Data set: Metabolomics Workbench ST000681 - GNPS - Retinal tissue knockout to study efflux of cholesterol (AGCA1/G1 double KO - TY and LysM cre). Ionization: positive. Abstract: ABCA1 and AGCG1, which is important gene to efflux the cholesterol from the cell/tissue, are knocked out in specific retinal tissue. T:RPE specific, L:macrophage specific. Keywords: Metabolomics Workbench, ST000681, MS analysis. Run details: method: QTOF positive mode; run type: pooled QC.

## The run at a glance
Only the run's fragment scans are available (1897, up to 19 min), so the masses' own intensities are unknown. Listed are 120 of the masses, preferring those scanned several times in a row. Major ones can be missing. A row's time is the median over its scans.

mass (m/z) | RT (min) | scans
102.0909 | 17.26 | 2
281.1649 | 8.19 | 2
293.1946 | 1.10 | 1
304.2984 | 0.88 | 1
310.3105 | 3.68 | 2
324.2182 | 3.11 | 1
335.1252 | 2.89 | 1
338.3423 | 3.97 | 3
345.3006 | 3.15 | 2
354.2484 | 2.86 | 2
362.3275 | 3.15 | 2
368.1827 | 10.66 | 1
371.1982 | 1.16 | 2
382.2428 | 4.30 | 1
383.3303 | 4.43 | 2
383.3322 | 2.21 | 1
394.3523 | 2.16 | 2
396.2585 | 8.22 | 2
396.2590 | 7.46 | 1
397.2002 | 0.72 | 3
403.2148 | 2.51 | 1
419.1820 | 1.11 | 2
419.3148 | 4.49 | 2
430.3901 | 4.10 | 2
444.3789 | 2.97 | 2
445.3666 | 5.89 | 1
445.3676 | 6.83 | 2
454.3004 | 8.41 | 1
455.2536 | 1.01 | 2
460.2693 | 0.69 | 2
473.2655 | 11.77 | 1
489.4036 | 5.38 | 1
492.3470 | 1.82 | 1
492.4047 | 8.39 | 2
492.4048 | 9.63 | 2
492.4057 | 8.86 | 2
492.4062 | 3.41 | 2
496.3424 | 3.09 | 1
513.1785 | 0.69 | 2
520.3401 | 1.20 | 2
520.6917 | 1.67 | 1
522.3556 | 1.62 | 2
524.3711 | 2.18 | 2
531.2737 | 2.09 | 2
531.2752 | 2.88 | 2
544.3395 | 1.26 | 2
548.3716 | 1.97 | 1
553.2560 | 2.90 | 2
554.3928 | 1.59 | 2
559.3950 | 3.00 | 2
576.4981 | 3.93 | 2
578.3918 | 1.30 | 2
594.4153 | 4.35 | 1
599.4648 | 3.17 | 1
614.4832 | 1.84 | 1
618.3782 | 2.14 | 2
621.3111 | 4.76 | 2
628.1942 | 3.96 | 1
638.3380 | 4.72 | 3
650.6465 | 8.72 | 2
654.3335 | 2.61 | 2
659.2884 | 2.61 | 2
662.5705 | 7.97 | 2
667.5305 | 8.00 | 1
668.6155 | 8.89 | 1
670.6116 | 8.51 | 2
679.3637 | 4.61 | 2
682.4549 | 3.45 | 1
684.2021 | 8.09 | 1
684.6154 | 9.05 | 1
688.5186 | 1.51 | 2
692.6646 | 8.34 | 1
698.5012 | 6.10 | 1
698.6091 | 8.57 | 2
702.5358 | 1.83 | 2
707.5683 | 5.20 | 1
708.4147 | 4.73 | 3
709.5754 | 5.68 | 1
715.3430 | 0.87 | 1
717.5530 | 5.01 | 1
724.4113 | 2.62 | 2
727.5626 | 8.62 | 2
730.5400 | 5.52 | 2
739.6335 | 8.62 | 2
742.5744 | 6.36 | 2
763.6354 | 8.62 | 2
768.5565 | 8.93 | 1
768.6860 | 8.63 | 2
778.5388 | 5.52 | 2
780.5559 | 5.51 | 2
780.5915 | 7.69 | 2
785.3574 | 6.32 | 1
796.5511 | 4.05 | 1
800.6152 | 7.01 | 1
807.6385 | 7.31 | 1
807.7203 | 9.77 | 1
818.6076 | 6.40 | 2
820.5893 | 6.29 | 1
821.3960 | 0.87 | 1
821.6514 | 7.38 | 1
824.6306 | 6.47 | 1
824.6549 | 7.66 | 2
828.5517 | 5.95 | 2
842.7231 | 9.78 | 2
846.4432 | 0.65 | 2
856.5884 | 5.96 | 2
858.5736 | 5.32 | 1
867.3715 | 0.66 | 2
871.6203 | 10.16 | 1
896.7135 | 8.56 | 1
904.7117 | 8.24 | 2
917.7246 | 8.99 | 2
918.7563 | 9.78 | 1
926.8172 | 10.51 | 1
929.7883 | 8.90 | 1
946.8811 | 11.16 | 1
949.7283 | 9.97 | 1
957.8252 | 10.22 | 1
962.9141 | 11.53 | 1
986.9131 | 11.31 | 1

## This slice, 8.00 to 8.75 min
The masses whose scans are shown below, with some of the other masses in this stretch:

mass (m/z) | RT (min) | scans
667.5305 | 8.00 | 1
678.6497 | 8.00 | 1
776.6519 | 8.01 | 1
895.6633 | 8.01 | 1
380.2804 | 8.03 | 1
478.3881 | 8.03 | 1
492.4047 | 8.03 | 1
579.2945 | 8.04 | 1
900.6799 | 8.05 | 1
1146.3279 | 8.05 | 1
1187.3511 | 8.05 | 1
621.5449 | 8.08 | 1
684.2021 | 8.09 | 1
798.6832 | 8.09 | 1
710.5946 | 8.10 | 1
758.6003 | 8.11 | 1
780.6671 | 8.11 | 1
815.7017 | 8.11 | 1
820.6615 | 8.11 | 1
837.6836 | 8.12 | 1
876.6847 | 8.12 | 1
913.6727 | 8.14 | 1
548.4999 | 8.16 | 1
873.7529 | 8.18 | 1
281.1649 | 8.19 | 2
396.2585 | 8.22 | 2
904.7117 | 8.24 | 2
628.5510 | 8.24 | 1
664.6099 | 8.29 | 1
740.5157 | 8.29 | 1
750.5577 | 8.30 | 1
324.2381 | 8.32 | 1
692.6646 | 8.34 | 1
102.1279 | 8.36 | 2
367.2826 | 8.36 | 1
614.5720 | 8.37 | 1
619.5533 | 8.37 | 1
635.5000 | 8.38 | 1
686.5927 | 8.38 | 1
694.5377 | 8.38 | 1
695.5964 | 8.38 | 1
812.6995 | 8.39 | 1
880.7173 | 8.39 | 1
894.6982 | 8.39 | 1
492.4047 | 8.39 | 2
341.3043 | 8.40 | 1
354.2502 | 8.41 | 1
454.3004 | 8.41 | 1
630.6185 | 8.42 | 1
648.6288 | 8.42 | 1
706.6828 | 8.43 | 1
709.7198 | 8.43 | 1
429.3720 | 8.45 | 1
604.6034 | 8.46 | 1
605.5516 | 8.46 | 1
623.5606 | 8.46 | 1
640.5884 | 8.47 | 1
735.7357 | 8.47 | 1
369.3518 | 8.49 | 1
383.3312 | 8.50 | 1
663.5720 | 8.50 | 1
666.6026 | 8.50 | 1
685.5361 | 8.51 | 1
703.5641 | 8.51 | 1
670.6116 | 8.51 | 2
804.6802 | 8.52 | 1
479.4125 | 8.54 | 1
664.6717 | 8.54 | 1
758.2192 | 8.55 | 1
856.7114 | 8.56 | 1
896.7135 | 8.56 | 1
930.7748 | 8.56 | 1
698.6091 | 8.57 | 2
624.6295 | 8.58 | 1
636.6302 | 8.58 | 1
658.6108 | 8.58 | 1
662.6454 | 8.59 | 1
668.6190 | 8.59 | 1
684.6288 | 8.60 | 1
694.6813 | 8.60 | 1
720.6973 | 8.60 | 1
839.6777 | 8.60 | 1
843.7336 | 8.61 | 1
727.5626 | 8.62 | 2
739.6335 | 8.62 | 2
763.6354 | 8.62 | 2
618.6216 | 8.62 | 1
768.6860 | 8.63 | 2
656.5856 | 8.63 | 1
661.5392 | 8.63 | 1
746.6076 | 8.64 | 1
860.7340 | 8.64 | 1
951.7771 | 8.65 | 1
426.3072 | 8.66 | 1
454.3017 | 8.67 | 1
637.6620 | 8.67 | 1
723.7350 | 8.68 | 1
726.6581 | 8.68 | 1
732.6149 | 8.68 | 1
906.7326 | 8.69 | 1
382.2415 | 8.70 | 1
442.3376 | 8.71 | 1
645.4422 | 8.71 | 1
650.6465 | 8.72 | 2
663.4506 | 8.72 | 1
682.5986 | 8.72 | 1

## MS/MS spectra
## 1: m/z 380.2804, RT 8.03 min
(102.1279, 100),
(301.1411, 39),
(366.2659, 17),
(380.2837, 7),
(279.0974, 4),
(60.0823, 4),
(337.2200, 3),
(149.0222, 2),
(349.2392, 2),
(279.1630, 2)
Ion formula probably C22H38NO4+. A better scan would help confirm this.
Peak assignments: 102.1279 = C6H16N+

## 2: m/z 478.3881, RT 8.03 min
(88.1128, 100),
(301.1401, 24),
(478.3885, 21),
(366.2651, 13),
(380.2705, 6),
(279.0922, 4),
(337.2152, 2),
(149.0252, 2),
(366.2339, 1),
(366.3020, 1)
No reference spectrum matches. Candidate ion formulas, none certain: C29H52NO4+, score 0.35. By mass alone: 88.1128 C5H14N+.

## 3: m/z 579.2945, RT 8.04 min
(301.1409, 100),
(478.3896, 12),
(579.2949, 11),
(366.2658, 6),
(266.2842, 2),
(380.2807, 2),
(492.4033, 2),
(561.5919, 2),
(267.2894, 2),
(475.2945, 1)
The ion is C32H44NaO8+. A better scan would help confirm this.
Peak assignments: 301.1409 = C16H22NaO4+; 579.2949 = precursor

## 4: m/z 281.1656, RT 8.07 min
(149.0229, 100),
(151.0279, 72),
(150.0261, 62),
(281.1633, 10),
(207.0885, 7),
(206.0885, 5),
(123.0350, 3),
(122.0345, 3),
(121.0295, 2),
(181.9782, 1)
Ion formula probably C16H23O4+. What was isolated is the M+2 isotope of that ion.

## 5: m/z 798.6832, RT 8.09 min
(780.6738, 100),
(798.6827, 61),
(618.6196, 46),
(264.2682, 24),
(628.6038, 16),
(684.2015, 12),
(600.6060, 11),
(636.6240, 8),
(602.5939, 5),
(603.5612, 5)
The ion is C47H92NO8+. Class: Sphingolipids.
Peak assignments: 264.2682 = C18H34N+; 600.6060 = C41H78NO+ (loss of C6H14O7); 618.6196 = C41H80NO2+ (loss of C6H12O6); 780.6738 = C47H90NO7+ (loss of H2O); 798.6827 = precursor

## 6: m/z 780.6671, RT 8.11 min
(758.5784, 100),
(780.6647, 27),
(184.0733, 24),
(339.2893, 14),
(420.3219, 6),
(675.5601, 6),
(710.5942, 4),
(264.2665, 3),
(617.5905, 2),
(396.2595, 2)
Ion formula probably C47H90NO7+. A better scan would help confirm this. Much of the strong signal is not assigned to this ion.

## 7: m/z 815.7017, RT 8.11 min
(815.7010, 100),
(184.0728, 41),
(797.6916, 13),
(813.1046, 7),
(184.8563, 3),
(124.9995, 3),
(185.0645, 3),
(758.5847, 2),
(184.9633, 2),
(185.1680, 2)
Fragments are those of a sphingomyelin. Mass fits SM 42:1;O2, C47H95N2O6P, as [M+H]+.
Peak assignments: 124.9995 = C2H6O4P+; 184.0728 = C5H15NO4P+; 797.6916 = C47H94N2O5P+ (loss of H2O); 815.7010 = precursor

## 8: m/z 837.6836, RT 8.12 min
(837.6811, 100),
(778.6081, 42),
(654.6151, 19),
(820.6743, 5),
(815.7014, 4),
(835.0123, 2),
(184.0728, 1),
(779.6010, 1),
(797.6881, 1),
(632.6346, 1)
Appears at about the same time as scan 7, and the two masses fit one molecule, C47H95N2O6P, as [M+H]+ there and [M+Na]+ here. Lipid SM 42:1;O2 (C47H95N2O6P, [M+Na]+); chains and positions are not fixed.
Peak assignments: 778.6081 = C44H86NNaO6P+ (loss of C3H9N); 837.6811 = precursor

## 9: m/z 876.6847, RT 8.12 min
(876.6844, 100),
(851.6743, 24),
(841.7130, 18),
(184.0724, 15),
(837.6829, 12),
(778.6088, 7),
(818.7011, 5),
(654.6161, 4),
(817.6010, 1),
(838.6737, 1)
Lipid: PC O-44:6 (C52H94NO7P, [M+H]+).
Peak assignments: 184.0724 = C5H15NO4P+; 654.6161 = C44H80NO2+; 778.6088 = C46H85NO6P+ (loss of C6H10O); 851.6743 = C50H94NO7P+•; 876.6844 = precursor

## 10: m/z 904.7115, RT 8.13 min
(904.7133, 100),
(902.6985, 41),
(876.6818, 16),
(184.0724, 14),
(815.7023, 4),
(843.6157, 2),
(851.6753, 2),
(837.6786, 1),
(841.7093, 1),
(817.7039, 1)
Ion formula probably C54H99NO7P+.

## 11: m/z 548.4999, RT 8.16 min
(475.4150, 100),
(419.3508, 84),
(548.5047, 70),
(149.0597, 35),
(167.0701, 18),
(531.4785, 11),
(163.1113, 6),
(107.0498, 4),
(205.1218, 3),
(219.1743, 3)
Likely Irganox 1076, CCCCCCCCCCCCCCCCCCOC(=O)CCc1cc(C(C)(C)C)c(O)c(C(C)(C)C)c1 or a close isomer (C35H62O3, [M+NH4]+). Class: Fatty Acyls.
Peak assignments: 107.0498 = C7H7O+; 149.0597 = C9H9O2+; 163.1113 = C11H15O+; 167.0701 = C9H11O3+; 419.3508 = C27H47O3+ (loss of C8H19N); 475.4150 = C31H55O3+ (loss of C4H11N); 531.4785 = C35H63O3+ (loss of NH3); 548.5047 = precursor

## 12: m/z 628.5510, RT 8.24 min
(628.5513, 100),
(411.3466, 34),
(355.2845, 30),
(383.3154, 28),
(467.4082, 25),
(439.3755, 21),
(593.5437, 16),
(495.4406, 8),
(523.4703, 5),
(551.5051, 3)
[M+NH4]+ of TG 34:0, C37H70O6 (rule-based lipid annotation).
Peak assignments: 355.2845 = C21H39O4+; 383.3154 = C23H43O4+; 411.3466 = C25H47O4+; 439.3755 = C27H51O4+ (loss of C10H23NO2); 467.4082 = C29H55O4+ (loss of C8H19NO2); 495.4406 = C31H59O4+ (loss of C6H15NO2); 523.4703 = C33H63O4+ (loss of C4H11NO2); 551.5051 = C35H67O4+ (loss of C2H7NO2); 628.5513 = precursor

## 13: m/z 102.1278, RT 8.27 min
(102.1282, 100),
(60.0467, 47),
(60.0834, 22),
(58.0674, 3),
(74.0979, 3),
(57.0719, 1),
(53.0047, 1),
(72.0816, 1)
Ion formula probably C6H16N+.

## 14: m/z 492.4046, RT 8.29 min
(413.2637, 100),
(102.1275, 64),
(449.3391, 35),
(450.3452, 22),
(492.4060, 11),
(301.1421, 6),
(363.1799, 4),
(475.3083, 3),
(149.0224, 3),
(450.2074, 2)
Ion formula probably C30H54NO4+. A better scan would help confirm this. Much of the strong signal is not assigned to this ion.

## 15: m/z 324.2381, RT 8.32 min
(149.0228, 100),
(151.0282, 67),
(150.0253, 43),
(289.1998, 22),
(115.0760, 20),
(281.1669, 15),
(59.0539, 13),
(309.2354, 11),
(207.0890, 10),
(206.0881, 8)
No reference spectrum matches. Formula: undetermined. Mass differences fit H2O + NH3 to 289.1998. By mass alone: 115.0760 C6H11O2+.

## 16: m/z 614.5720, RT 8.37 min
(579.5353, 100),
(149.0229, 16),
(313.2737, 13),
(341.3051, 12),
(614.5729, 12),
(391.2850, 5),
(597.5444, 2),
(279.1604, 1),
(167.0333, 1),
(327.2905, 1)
Ion formula probably C37H76NO5+.
Peak assignments: 313.2737 = C19H37O3+; 341.3051 = C21H41O3+; 579.5353 = C37H71O4+ (loss of H2O + NH3); 614.5729 = precursor

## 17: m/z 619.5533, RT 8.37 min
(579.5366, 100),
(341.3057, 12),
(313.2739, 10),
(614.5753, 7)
Reads as inorganic or metal-containing ion.

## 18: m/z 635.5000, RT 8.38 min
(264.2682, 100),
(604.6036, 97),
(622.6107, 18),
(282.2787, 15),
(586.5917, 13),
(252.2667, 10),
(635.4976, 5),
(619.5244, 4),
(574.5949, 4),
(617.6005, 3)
Ion formula probably C37H72KO5+. This ion alone may not settle the call. Much of the strong signal is not assigned to this ion.

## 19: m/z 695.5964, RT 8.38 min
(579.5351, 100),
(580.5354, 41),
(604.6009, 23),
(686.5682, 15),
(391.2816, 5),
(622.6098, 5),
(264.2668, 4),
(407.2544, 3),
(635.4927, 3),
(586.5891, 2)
Reads as inorganic or metal-containing ion.

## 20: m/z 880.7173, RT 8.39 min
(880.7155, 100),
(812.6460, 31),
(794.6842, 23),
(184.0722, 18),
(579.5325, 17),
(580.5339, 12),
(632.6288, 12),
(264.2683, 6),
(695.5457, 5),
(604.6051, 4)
ether phosphatidylcholine; PC O-44:4; C52H98NO7P; [M+H]+.
Peak assignments: 184.0722 = C5H15NO4P+; 264.2683 = C18H34N+; 579.5325 = C37H71O4+; 812.6460 = C51H89O5P+•; 880.7155 = precursor

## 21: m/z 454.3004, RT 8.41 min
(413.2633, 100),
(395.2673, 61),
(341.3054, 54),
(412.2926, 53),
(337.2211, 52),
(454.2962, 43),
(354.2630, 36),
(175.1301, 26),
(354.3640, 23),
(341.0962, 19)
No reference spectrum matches. Formula: undetermined.

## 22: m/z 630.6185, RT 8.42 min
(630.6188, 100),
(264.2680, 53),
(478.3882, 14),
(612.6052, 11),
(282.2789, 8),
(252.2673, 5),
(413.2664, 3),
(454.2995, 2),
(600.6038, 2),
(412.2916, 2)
The ion is C42H80NO2+. Class: Sphingolipids.
Peak assignments: 252.2673 = C17H34N+; 264.2680 = C18H34N+; 282.2789 = C18H36NO+; 612.6052 = C42H78NO+ (loss of H2O)

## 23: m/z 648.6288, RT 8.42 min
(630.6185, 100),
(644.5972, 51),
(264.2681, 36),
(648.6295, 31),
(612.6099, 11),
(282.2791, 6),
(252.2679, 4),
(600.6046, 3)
[M+H]+ of Cer 18:1;O2/24:1, C42H81NO3 (rule-based lipid annotation). Double-bond positions are not determined.
Peak assignments: 264.2681 = C18H34N+; 282.2791 = C18H36NO+; 612.6099 = C42H78NO+ (loss of 2 H2O); 630.6185 = C42H80NO2+ (loss of H2O); 648.6295 = precursor

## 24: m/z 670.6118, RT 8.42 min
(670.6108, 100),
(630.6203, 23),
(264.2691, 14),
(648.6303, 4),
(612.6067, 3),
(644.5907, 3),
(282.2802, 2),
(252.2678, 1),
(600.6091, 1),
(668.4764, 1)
A weak lead: Cer 42:2;O2, C42H81NO3, [M+Na]+.
Peak assignments: 252.2678 = C17H34N+; 264.2691 = C18H34N+; 282.2802 = C18H36NO+; 630.6203 = C42H80NO2+ (loss of HNaO); 670.6108 = precursor

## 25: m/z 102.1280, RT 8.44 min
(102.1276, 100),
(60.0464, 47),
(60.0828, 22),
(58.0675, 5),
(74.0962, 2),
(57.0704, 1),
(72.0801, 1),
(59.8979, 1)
Ion formula probably C6H16N+.

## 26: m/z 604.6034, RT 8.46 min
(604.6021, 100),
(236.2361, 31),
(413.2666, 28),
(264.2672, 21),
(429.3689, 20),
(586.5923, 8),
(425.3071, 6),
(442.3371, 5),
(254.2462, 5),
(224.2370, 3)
Ion formula probably C40H78NO2+.
Peak assignments: 224.2370 = C15H30N+; 236.2361 = C16H30N+; 254.2462 = C16H32NO+; 264.2672 = C18H34N+; 586.5923 = C40H76NO+ (loss of H2O); 604.6021 = precursor

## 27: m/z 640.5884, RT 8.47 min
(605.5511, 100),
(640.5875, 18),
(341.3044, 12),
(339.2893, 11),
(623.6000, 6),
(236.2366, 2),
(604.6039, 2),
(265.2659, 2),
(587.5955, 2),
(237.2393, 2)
Ion C39H78NO5+, likely [M+NH4]+ of C39H74O5; structure open. Class: Glycerolipids.
Peak assignments: 339.2893 = C21H39O3+; 341.3044 = C21H41O3+; 605.5511 = C39H73O4+ (loss of H2O + NH3); 640.5875 = precursor

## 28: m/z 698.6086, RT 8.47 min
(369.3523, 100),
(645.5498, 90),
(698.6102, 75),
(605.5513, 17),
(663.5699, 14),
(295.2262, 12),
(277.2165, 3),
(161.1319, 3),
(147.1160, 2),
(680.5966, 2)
The ion is C45H80NO4+.
Peak assignments: 295.2262 = C18H31O3+; 369.3523 = C27H45+; 605.5513 = C39H73O4+ (loss of C6H7N); 663.5699 = C45H75O3+ (loss of H2O + NH3); 698.6102 = precursor

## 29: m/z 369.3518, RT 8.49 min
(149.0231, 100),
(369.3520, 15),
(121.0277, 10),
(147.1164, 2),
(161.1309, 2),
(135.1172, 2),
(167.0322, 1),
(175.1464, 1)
Ion formula probably C27H45+. A better scan would help confirm this. Much of the strong signal is not assigned to this ion.

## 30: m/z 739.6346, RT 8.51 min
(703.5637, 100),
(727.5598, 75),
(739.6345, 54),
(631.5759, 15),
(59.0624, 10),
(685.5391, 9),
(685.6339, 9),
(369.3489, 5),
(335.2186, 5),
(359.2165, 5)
The ion is C47H83N2O4+. This ion alone may not settle the call. Much of the strong signal is not assigned to this ion.

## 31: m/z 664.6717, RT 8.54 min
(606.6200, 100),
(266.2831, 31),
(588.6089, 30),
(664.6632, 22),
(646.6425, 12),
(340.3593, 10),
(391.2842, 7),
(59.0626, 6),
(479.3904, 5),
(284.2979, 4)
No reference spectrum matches. Candidate ion formulas, none certain: C42H86N3O2+, score 0.12.

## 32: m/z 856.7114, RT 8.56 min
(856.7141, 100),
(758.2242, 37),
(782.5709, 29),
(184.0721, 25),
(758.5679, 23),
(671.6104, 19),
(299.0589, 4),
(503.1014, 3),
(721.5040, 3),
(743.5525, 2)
[M+H]+ of PC O-42:2, C50H98NO7P (rule-based lipid annotation).
Peak assignments: 184.0721 = C5H15NO4P+; 671.6104 = C41H84O4P+ (loss of C9H15NO3); 856.7141 = precursor

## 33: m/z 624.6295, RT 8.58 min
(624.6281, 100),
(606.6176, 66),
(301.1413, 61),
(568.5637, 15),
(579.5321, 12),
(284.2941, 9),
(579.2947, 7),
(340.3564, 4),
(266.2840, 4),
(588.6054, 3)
Ion C40H82NO3+, likely [M+H]+ of C40H81NO3; structure open. Class: Sphingolipids.
Peak assignments: 266.2840 = C18H36N+; 284.2941 = C18H38NO+; 340.3564 = C22H46NO+; 568.5637 = C36H74NO3+ (loss of C4H8); 588.6054 = C40H78NO+ (loss of 2 H2O); 606.6176 = C40H80NO2+ (loss of H2O); 624.6281 = precursor

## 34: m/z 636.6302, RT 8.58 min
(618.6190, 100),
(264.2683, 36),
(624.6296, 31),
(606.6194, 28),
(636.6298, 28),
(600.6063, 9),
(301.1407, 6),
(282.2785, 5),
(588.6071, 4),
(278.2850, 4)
Level 3: Cer 18:1;O2/23:0 | C41H81NO3 | [M+H]+.
Peak assignments: 264.2683 = C18H34N+; 282.2785 = C18H36NO+; 588.6071 = C40H78NO+ (loss of CH4O2); 600.6063 = C41H78NO+ (loss of 2 H2O); 606.6194 = C40H80NO2+ (loss of CH2O); 618.6190 = C41H80NO2+ (loss of H2O); 636.6298 = precursor

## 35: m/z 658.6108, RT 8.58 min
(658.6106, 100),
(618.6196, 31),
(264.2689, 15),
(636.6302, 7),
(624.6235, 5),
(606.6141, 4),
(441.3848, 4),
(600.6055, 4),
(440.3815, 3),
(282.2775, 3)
Appears at about the same time as scan 34, and the two masses fit one molecule, C41H81NO3, as [M+H]+ there and [M+Na]+ here. The ion is then C41H81NNaO3+.
Peak assignments: 264.2689 = C18H34N+; 282.2775 = C18H36NO+; 618.6196 = C41H80NO2+ (loss of HNaO); 658.6106 = precursor

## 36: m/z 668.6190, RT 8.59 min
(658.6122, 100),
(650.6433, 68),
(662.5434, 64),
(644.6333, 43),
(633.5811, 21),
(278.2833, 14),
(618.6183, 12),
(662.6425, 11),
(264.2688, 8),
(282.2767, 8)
Ion formula probably C41H82NO5+. Much of the strong signal is not assigned to this ion.

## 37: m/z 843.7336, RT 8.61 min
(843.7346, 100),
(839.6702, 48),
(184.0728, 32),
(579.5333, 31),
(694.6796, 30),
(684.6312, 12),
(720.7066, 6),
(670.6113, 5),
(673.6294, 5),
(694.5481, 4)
Lipid: SM 44:1;O2 (C49H99N2O6P, [M+H]+).
Peak assignments: 184.0728 = C5H15NO4P+; 843.7346 = precursor

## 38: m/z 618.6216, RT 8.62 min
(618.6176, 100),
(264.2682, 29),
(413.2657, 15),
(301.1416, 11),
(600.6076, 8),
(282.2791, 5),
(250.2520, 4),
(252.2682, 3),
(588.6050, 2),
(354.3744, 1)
Appears at about the same time as scan 34, and together they fit one molecule, C41H81NO3, as [M+H]+ there and [M+H-H2O]+ here. The ion is then C41H80NO2+.
Peak assignments: 250.2520 = C17H32N+; 252.2682 = C17H34N+; 264.2682 = C18H34N+; 282.2791 = C18H36NO+; 588.6050 = C40H78NO+ (loss of CH2O); 600.6076 = C41H78NO+ (loss of H2O); 618.6176 = precursor

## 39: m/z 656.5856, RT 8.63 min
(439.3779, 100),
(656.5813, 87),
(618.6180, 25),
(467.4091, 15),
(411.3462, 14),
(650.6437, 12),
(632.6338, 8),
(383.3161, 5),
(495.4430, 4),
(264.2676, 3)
Level 3: TG 36:0 | C39H74O6 | [M+NH4]+.
Peak assignments: 383.3161 = C23H43O4+; 411.3462 = C25H47O4+; 439.3779 = C27H51O4+; 467.4091 = C29H55O4+ (loss of C10H23NO2); 656.5813 = precursor

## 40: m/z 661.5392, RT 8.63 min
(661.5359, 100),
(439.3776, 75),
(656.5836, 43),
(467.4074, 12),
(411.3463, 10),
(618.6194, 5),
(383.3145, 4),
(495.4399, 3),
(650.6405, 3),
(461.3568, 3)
Elutes with scan 39, and together they fit one molecule, C39H74O6, as [M+NH4]+ there and [M+Na]+ here. So this ion is probably C39H74NaO6+.

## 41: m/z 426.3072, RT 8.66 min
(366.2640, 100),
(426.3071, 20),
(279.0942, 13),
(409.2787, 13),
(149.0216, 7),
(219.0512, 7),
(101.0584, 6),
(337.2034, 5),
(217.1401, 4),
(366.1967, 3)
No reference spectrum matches. Formula: undetermined. Mass differences fit NH3 to 409.2787.

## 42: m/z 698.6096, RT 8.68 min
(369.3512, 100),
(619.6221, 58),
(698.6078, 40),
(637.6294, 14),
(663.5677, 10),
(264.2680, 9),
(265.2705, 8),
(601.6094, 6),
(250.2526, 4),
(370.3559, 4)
Ion C45H80NO4+, likely [M+NH4]+ of C45H76O4; structure open. Class: Steroids and steroid derivatives. A better scan would help confirm this.
Peak assignments: 250.2526 = C17H32N+; 264.2680 = C18H34N+; 369.3512 = C27H45+; 663.5677 = C45H75O3+ (loss of H2O + NH3); 698.6078 = precursor

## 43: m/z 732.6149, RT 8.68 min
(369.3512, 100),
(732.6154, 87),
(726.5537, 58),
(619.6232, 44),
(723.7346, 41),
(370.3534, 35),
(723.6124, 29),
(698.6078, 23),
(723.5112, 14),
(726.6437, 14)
Ion formula probably C45H82NO6+.

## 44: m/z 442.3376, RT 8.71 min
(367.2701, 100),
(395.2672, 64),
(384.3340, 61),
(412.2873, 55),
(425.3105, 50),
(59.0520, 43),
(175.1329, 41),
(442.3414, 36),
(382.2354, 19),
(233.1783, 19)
Tentatively PPG (7), CC(O)COC(C)COC(C)COC(C)COC(C)COC(C)COC(C)CO or a related isomer (C21H44O8, [M+NH4]+).

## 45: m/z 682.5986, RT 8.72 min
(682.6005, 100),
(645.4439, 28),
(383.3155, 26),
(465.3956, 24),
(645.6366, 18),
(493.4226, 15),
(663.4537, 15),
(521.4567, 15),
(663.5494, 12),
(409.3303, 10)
Lipid: TG 38:1 (C41H76O6, [M+NH4]+). Only the total of carbons and double bonds is known.
Peak assignments: 383.3155 = C23H43O4+; 409.3303 = C25H45O4+; 465.3956 = C29H53O4+; 493.4226 = C31H57O4+ (loss of C10H23NO2); 521.4567 = C33H61O4+ (loss of C8H19NO2); 682.6005 = precursor

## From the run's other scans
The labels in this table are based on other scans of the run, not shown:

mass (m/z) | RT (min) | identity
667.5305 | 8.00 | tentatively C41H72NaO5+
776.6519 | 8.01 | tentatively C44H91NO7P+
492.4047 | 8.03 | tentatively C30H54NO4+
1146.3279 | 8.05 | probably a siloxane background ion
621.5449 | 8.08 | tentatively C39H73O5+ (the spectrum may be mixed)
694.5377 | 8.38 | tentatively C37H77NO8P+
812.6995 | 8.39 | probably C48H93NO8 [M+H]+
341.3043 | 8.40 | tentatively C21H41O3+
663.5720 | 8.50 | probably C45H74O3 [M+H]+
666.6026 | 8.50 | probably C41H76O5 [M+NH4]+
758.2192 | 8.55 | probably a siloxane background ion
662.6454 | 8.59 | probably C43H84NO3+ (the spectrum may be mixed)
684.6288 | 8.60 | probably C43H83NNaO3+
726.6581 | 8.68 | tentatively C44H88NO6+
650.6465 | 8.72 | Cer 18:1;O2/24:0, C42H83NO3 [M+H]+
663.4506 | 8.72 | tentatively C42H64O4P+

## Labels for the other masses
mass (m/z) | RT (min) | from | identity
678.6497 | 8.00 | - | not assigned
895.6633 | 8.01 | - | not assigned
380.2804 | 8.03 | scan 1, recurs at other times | tentatively C22H38NO4+ (perhaps background, or a peak's tail)
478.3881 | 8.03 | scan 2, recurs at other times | not assigned (perhaps background, or a peak's tail)
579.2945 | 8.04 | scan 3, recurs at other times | probably C32H44NaO8+ (perhaps background, or a peak's tail)
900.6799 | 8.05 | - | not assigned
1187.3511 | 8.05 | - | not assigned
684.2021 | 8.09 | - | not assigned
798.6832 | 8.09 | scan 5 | C47H92NO8+
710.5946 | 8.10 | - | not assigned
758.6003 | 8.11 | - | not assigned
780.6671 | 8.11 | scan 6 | tentatively C47H90NO7+ (the spectrum may be mixed)
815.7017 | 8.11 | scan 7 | SM 42:1;O2, C47H95N2O6P [M+H]+
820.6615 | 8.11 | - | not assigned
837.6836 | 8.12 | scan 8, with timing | probably [M+Na]+ of the molecule that gives 815.7017 (SM 42:1;O2)
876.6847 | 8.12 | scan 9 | PC O-44:6, C52H94NO7P [M+H]+
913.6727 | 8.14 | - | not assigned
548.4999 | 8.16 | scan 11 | likely Irganox 1076 or an isomer, C35H62O3 [M+NH4]+, usually a lab contaminant
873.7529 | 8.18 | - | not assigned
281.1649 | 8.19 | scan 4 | perhaps an isotope peak of C16H23O4+
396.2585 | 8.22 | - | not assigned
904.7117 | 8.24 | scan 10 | tentatively C54H99NO7P+
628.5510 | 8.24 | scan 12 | TG 34:0, C37H70O6 [M+NH4]+
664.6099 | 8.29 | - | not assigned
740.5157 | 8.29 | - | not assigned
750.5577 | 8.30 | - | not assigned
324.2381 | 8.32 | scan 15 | not assigned
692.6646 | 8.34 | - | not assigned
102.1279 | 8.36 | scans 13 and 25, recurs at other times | tentatively C6H16N+ (perhaps background, or a peak's tail)
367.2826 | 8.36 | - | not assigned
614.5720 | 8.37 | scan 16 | tentatively C37H76NO5+
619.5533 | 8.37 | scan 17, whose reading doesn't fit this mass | not assigned
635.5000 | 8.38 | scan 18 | tentatively C37H72KO5+ (the spectrum may be mixed)
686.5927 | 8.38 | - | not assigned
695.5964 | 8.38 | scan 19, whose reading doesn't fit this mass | not assigned
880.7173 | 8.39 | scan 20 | PC O-44:4, C52H98NO7P [M+H]+
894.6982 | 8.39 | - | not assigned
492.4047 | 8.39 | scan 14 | tentatively C30H54NO4+ (the spectrum may be mixed)
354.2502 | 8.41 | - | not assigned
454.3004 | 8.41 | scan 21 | not assigned
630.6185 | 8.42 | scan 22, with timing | probably [M+H-H2O]+ of the molecule that gives 648.6288 (Cer 18:1;O2/24:1)
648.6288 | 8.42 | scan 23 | Cer 18:1;O2/24:1, C42H81NO3 [M+H]+
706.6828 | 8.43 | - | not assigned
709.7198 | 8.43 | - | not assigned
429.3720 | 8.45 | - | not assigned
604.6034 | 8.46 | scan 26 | tentatively C40H78NO2+
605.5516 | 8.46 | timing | probably [M+H-H2O]+ of the molecule that gives 640.5884 (C39H74O5)
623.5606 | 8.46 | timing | probably [M+H]+ of the molecule that gives 640.5884 (C39H74O5)
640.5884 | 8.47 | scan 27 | probably C39H74O5 [M+NH4]+
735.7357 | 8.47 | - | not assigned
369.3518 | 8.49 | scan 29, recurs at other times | tentatively C27H45+ (the spectrum may be mixed) (perhaps background, or a peak's tail)
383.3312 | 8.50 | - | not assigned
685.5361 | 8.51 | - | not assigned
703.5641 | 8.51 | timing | probably [M+Na]+ of the molecule that gives 698.6091 (C45H76O4)
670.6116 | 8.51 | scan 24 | tentatively Cer 42:2;O2, C42H81NO3 [M+Na]+
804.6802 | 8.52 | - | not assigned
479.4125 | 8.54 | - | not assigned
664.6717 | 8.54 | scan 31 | not assigned
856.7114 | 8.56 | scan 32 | PC O-42:2, C50H98NO7P [M+H]+
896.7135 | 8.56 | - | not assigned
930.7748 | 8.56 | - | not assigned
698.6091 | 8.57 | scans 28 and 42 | probably C45H76O4 [M+NH4]+
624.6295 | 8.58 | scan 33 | probably C40H81NO3 [M+H]+
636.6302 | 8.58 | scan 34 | Cer 18:1;O2/23:0, C41H81NO3 [M+H]+
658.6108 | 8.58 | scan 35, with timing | probably [M+Na]+ of the molecule that gives 636.6302 (Cer 18:1;O2/23:0)
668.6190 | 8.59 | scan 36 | tentatively C41H82NO5+ (the spectrum may be mixed)
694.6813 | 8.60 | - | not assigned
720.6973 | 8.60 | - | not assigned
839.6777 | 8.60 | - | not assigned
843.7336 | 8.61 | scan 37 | SM 44:1;O2, C49H99N2O6P [M+H]+
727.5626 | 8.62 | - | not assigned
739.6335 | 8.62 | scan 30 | probably C47H83N2O4+ (the spectrum may be mixed)
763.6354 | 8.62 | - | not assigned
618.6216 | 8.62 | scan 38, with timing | probably [M+H-H2O]+ of the molecule that gives 636.6302 (Cer 18:1;O2/23:0)
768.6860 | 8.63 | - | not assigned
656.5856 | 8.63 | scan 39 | TG 36:0, C39H74O6 [M+NH4]+
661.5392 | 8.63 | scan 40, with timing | probably [M+Na]+ of the molecule that gives 656.5856 (TG 36:0)
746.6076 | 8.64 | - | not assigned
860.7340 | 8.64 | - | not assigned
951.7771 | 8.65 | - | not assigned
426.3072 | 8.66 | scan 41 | not assigned
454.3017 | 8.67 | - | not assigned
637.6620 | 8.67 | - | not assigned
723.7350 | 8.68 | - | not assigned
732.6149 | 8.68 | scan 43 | tentatively C45H82NO6+
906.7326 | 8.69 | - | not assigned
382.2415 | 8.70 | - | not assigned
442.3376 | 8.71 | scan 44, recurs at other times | tentatively PPG (7) or an isomer, C21H44O8 [M+NH4]+, usually a lab contaminant (perhaps background, or a peak's tail)
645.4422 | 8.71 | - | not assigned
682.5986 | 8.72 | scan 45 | TG 38:1, C41H76O6 [M+NH4]+

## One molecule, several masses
- At 8.11 min, 2 masses probably come from one molecule, SM 42:1;O2 (C47H95N2O6P): 815.7017 [M+H]+ and 837.6836 [M+Na]+.
- At 8.42 min, 2 masses probably come from one molecule, Cer 18:1;O2/24:1 (C42H81NO3): 648.6288 [M+H]+ and 630.6185 [M+H-H2O]+.
- At 8.47 min, 3 masses probably come from one molecule, C39H74O5: 640.5884 [M+NH4]+, 623.5606 [M+H]+ and 605.5516 [M+H-H2O]+.
- At 8.57 min, 2 masses probably come from one molecule, C45H76O4: 698.6091 [M+NH4]+ and 703.5641 [M+Na]+.
- At 8.58 min, 3 masses probably come from one molecule, Cer 18:1;O2/23:0 (C41H81NO3): 636.6302 [M+H]+, 658.6108 [M+Na]+ and 618.6216 [M+H-H2O]+.
- At 8.63 min, 2 masses probably come from one molecule, TG 36:0 (C39H74O6): 656.5856 [M+NH4]+ and 661.5392 [M+Na]+.